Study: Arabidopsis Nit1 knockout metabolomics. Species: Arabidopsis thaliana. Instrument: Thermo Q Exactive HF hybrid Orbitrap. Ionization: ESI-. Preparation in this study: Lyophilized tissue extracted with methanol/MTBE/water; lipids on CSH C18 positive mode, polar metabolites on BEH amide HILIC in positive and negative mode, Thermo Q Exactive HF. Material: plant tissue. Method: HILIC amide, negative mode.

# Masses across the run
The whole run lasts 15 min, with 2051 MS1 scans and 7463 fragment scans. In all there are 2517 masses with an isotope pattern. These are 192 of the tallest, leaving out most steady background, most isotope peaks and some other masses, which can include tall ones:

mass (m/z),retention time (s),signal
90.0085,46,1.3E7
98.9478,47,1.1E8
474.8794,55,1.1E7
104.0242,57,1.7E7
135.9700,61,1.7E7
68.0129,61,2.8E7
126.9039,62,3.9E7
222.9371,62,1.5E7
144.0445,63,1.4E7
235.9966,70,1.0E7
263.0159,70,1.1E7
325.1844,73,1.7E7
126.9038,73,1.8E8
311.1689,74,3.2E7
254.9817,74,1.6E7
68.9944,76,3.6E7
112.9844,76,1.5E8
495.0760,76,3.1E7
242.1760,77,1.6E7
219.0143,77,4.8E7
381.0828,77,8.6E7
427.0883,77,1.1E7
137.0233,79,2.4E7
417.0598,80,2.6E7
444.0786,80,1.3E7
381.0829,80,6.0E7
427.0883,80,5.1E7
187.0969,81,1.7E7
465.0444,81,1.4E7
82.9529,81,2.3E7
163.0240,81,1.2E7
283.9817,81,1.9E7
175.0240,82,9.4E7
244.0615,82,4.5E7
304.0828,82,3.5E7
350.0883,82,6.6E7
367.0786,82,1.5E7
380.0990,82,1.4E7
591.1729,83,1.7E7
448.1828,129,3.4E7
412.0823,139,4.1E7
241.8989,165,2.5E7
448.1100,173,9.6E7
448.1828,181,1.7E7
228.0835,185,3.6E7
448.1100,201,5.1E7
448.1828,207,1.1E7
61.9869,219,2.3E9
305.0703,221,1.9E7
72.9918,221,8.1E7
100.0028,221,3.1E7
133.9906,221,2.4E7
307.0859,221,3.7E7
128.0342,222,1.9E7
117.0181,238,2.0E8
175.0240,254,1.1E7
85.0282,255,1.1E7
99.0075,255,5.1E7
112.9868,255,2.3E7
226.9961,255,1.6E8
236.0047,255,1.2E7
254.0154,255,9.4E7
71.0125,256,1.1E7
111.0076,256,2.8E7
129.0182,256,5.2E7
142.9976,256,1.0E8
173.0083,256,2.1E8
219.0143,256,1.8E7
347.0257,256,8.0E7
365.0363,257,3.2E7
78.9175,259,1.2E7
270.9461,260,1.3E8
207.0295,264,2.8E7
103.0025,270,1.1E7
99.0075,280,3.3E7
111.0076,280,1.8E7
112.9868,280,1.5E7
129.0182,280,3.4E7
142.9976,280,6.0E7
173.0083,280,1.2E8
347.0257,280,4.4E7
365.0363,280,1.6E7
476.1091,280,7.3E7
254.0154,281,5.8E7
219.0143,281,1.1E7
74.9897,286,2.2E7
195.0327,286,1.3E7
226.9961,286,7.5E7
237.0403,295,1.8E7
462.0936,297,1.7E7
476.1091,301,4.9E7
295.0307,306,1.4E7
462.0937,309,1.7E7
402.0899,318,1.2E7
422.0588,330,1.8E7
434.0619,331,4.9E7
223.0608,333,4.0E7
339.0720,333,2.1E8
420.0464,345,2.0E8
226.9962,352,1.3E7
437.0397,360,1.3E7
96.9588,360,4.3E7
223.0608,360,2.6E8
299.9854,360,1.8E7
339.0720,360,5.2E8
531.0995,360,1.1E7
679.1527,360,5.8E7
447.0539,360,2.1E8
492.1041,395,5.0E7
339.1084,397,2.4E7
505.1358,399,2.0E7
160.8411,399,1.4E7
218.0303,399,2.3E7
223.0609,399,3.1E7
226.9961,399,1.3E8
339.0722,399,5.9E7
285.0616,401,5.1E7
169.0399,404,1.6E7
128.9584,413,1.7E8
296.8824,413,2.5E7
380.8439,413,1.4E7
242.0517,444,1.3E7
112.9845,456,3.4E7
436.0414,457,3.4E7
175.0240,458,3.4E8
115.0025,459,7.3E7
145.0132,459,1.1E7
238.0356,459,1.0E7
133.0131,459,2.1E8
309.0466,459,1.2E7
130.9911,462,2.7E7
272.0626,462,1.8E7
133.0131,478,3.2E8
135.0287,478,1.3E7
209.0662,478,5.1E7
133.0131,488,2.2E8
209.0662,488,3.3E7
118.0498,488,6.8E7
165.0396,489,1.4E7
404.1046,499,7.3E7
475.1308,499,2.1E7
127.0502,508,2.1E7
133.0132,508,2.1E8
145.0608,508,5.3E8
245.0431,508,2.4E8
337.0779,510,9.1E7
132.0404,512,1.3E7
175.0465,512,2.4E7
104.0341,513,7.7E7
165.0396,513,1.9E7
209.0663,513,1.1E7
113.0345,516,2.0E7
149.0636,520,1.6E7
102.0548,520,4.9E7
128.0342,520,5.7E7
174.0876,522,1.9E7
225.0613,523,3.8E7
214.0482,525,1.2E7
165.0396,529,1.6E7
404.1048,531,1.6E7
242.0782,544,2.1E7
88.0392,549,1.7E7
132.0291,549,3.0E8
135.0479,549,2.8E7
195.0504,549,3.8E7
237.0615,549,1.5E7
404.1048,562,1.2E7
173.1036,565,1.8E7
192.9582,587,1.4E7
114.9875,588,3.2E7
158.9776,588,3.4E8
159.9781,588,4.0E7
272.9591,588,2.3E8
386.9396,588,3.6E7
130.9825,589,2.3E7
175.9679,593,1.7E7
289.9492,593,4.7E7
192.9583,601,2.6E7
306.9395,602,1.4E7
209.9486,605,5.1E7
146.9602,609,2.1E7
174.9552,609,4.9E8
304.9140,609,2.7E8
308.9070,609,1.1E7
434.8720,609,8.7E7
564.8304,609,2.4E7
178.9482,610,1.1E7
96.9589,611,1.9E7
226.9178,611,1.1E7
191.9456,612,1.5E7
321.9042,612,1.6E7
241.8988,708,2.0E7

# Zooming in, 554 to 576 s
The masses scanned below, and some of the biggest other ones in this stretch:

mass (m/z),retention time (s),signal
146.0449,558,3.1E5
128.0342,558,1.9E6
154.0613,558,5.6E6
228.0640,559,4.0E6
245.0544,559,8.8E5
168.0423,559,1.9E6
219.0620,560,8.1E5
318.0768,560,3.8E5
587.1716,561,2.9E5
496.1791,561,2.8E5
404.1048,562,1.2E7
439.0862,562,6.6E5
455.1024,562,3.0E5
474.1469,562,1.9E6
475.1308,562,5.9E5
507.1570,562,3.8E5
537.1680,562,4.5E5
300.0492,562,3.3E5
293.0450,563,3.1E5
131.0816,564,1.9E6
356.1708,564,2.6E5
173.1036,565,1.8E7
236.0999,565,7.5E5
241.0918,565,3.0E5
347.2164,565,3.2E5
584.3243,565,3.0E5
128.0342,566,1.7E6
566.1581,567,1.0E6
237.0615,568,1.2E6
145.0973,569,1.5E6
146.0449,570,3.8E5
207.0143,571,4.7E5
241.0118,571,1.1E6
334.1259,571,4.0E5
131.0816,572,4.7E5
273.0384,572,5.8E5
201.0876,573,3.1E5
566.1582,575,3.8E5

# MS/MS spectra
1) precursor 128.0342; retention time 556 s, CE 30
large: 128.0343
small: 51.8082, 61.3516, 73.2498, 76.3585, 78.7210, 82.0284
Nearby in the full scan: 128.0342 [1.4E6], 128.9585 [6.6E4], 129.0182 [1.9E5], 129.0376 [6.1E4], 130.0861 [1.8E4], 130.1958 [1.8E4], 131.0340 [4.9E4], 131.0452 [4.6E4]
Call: Best ion formula, uncertain: C5H6NO3-. This scan alone may not settle the call.

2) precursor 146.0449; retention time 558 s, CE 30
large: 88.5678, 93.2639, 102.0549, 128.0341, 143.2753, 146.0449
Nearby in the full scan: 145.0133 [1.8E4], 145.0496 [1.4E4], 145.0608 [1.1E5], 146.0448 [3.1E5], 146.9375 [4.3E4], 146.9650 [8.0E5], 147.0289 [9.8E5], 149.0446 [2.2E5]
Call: [M-H]- of C5H9NO4: glutamic acid, NC(CCC(=O)O)C(=O)O. Class: Carboxylic acids and derivatives.
Structure candidates for C5H9NO4 [M-H]-, most likely first:
  glutamic acid, NC(CCC(=O)O)C(=O)O: 0.96
  not listed: 0.04
Peaks:
  m/z 102.0549 C4H8NO2- (loss of CO2)
  m/z 128.0341 C5H6NO3- (loss of H2O)
  m/z 146.0449 C5H8NO4- (precursor)

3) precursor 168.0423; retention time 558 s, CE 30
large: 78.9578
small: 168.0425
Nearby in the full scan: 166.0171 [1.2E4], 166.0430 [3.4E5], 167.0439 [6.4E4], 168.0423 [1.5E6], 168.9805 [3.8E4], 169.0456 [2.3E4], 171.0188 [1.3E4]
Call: Ion C4H11NO4P-, likely [M-H]- of C4H12NO4P; structure open. Class: Organic phosphoric acids and derivatives. This scan alone may not settle the call.
Structure candidates for C4H12NO4P [M-H]-, most likely first:
  Demanyl phosphate, CN(C)CCOP(=O)(O)O: 0.37
  (2-amino-2-methylpropyl) dihydrogen phosphate, CC(C)(N)COP(=O)(O)O: 0.06
  not listed: 0.57
Peaks:
  m/z 78.9578 O3P- (loss of C4H11NO)
  m/z 168.0425 C4H11NO4P- (precursor)

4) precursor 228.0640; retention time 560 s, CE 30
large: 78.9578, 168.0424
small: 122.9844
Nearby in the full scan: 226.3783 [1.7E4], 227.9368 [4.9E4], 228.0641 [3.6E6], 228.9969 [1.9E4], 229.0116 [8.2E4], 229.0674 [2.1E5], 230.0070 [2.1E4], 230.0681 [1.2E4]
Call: Likely Phosphocholine, C[N+](C)(C)CCOP(=O)([O-])O (C5H14NO4P, [M+HCOO]-).
Structure candidates, most likely first:
  Phosphocholine, C[N+](C)(C)CCOP(=O)([O-])O as [M+HCOO]-: 0.88
  Demanyl phosphate, CN(C)CCOP(=O)(O)O as [M+CH3COO]-: 0.03
  not listed: 0.09
Peaks:
  m/z 78.9578 O3P- metaphosphate
  m/z 122.9844 C2H4O4P-
  m/z 168.0424 C4H11NO4P- from *[N+](C)(C)CCOP(=O)([O-])O

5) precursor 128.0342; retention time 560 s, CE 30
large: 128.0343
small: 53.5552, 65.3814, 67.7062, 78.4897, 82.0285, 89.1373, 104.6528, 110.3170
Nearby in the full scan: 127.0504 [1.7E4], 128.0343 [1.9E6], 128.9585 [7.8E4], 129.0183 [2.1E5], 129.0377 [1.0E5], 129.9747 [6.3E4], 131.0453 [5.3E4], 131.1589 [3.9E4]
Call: The ion is C5H6NO3-. This scan alone may not settle the call.

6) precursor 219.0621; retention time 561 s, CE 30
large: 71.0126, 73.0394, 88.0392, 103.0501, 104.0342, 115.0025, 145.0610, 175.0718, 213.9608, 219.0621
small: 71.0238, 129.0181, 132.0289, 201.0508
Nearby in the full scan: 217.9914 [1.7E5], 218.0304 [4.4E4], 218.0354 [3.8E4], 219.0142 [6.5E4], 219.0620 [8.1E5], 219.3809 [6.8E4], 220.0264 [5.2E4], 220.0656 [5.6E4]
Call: [M-H]- of C7H12N2O6; a weak lead is H-ser-asp-oh, NC(CO)C(=O)NC(CC(=O)O)C(=O)O or something close to it. Class: Carboxylic acids and derivatives.
Peaks:
  m/z 71.0126 C3H3O2-
  m/z 71.0238 C2H3N2O-
  m/z 73.0394 C2H5N2O-
  m/z 88.0392 C3H6NO2-
  m/z 103.0501 C3H7N2O2-
  m/z 104.0342 C3H6NO3-
  m/z 115.0025 C4H3O4-
  m/z 129.0181 C5H5O4- (loss of C2H6N2O2)
  m/z 132.0289 C4H6NO4- (loss of C3H5NO2)
  m/z 145.0610 C5H9N2O3- (loss of C2H2O3)
  m/z 175.0718 C6H11N2O4- (loss of CO2)
  m/z 201.0508 C7H9N2O5- (loss of H2O)
  m/z 219.0621 C7H11N2O6- (precursor)

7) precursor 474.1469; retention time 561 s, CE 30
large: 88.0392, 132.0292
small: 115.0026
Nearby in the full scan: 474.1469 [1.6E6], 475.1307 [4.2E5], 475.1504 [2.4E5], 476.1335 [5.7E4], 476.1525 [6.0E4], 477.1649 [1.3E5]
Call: Low-mass fragments fit 115.0026 C4H3O4-, 88.0392 C3H6NO2-. No confident formula. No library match.

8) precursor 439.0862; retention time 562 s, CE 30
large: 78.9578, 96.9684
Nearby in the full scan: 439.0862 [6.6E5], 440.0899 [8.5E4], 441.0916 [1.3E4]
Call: Best ion formula, uncertain: C12H24O15P-.
Peaks:
  m/z 78.9578 O3P-
  m/z 96.9684 H2O4P-

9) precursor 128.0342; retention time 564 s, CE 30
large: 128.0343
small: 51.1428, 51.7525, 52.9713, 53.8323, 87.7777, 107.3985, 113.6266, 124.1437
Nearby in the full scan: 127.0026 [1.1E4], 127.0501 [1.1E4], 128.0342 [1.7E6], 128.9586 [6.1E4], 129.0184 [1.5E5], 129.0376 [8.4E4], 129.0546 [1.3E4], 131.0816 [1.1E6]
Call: Best ion formula, uncertain: C5H6NO3-. This scan alone may not settle the call.

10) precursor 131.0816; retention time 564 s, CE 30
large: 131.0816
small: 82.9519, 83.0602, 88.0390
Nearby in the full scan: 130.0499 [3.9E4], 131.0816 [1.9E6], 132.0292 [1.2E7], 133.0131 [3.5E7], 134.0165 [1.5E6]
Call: Best ion formula, uncertain: C5H11N2O2-.
Peaks:
  m/z 83.0602 C4H7N2- (loss of CH4O2)
  m/z 88.0390 C3H6NO2- (loss of C2H5N)
  m/z 131.0816 C5H11N2O2- (precursor)

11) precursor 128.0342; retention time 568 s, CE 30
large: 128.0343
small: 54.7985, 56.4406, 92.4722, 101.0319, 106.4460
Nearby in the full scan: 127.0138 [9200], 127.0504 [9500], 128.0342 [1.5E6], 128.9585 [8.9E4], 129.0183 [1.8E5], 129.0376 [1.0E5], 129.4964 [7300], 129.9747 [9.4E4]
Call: Best ion formula, uncertain: C5H6NO3-. This scan alone may not settle the call.

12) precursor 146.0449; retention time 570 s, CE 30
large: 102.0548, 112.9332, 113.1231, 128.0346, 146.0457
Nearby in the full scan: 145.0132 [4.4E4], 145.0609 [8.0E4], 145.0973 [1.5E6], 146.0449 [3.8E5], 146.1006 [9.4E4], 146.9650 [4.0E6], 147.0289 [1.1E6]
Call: [M-H]- of C5H9NO4; probably glutamic acid, NC(CCC(=O)O)C(=O)O or a near isomer.
Structure candidates for C5H9NO4 [M-H]-, most likely first:
  glutamic acid, NC(CCC(=O)O)C(=O)O: 0.44
  threo-beta-Methylaspartic acid, CC(C(=O)O)C(N)C(=O)O: 0.05
  not listed: 0.51
Peaks:
  m/z 102.0548 C4H8NO2- (loss of CO2)
  m/z 128.0346 C5H6NO3- (loss of H2O)
  m/z 146.0457 C5H8NO4- (precursor)

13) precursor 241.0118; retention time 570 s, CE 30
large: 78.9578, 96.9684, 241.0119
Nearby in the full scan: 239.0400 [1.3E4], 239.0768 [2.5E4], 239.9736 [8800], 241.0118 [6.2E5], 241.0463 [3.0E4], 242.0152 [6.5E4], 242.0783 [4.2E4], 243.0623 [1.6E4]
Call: Ion C6H10O8P-, likely [M-H]- of C6H11O8P; structure open.
Structure candidates for C6H11O8P [M-H]-, most likely first:
  Inositol cyclic phosphate, O=P1(O)OC2C(O)C(O)C(O)C(O)C2O1: 0.41
  O=C1COP(=O)(O)OCC(O)C(O)C1O: 0.04
  O=P1(O)OC2OC(C(O)CO)C(O)C2O1: 0.03
  not listed: 0.52
Peaks:
  m/z 78.9578 O3P-
  m/z 96.9684 H2O4P-
  m/z 241.0119 C6H10O8P- (precursor)

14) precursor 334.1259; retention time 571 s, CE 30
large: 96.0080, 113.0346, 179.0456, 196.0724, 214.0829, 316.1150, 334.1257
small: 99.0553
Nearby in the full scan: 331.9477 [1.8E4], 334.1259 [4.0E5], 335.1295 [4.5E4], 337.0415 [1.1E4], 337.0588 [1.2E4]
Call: Tentatively Aspartylglycosamine, CC(=O)NC1C(NC(=O)CC(N)C(=O)O)OC(CO)C(O)C1O (C12H21N3O8, [M-H]-).
Structure candidates for C12H21N3O8 [M-H]-, most likely first:
  Aspartylglycosamine, CC(=O)NC1C(NC(=O)CC(N)C(=O)O)OC(CO)C(O)C1O: 0.54
  CC(=O)NC1C(O)C(O)C(CO)OC1C(C(N)=O)C(N)C(=O)O: 0.10
  CC(=O)C1(NC(=O)CC(N)C(=O)O)OC(CO)C(O)C(O)C1N: 0.08
  not listed: 0.28
Peaks:
  m/z 96.0080 C4H2NO2-
  m/z 99.0553 C4H7N2O-
  m/z 113.0346 C4H5N2O2-
  m/z 179.0456 C8H7N2O3-
  m/z 334.1257 C12H20N3O8- (precursor)

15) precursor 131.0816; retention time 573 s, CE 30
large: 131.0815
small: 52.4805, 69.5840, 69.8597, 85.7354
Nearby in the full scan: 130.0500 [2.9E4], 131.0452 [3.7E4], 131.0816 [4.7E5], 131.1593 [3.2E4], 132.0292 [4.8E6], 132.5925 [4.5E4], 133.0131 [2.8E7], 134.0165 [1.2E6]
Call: The ion is C5H11N2O2-. This scan alone may not settle the call.

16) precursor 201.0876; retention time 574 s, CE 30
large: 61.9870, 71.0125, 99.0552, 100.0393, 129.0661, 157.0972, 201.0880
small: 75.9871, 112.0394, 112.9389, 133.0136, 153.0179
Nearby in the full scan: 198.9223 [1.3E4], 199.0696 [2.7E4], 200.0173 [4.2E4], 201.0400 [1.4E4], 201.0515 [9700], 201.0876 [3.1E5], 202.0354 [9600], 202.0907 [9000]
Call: Best ion formula, uncertain: C8H13N2O4-.
Peaks:
  m/z 71.0125 C3H3O2-
  m/z 99.0552 C4H7N2O-
  m/z 100.0393 C4H6NO2-
  m/z 112.0394 C5H6NO2- (loss of C3H7NO2)
  m/z 129.0661 C5H9N2O2- (loss of C3H4O2)
  m/z 157.0972 C7H13N2O2- (loss of CO2)
  m/z 201.0880 C8H13N2O4- (precursor)

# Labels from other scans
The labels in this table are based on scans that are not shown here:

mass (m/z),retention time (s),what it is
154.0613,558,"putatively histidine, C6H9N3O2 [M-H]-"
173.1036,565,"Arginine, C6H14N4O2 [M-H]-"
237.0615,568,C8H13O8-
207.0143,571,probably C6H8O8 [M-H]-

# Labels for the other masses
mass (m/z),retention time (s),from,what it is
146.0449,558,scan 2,"glutamic acid, C5H9NO4 [M-H]-"
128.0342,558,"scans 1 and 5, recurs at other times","tentatively C5H6NO3- (perhaps background, or a peak's tail)"
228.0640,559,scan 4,"likely Phosphocholine, C5H14NO4P [M+HCOO]-"
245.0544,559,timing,probably [M+NO3]- of the molecule that gives 228.0640 (likely Phosphocholine)
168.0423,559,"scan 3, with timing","C4H11NO4P-, probably an in-source fragment of the molecule that gives 228.0640 (likely Phosphocholine)"
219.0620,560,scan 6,"tentatively H-ser-asp-oh or an isomer, C7H12N2O6 [M-H]-"
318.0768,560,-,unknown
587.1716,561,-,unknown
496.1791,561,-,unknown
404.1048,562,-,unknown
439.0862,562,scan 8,tentatively C12H24O15P-
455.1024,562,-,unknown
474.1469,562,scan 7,unknown
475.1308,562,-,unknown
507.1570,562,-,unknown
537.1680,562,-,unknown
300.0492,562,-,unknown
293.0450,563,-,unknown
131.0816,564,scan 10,tentatively C5H11N2O2-
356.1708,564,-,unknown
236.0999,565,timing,probably [M+NO3]- of the molecule that gives 173.1036 (Arginine)
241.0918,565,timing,probably [M-H+HCOONa]- of the molecule that gives 173.1036 (Arginine)
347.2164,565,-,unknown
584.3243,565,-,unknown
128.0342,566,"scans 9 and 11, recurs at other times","tentatively C5H6NO3- (perhaps background, or a peak's tail)"
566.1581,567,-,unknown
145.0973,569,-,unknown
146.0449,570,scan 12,"likely glutamic acid or an isomer, C5H9NO4 [M-H]-"
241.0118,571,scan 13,probably C6H11O8P [M-H]-
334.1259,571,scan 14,"tentatively Aspartylglycosamine, C12H21N3O8 [M-H]-"
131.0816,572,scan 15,probably C5H11N2O2-
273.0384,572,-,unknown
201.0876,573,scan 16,tentatively C8H13N2O4-
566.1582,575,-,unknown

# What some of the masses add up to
- At 559 s, 3 masses probably come from one molecule, likely Phosphocholine (C5H14NO4P): 228.0640 [M+HCOO]-, 245.0544 [M+NO3]- and 168.0423 fragment.
- At 565 s, 3 masses probably come from one molecule, Arginine (C6H14N4O2): 173.1036 [M-H]-, 236.0999 [M+NO3]- and 241.0918 [M-H+HCOONa]-.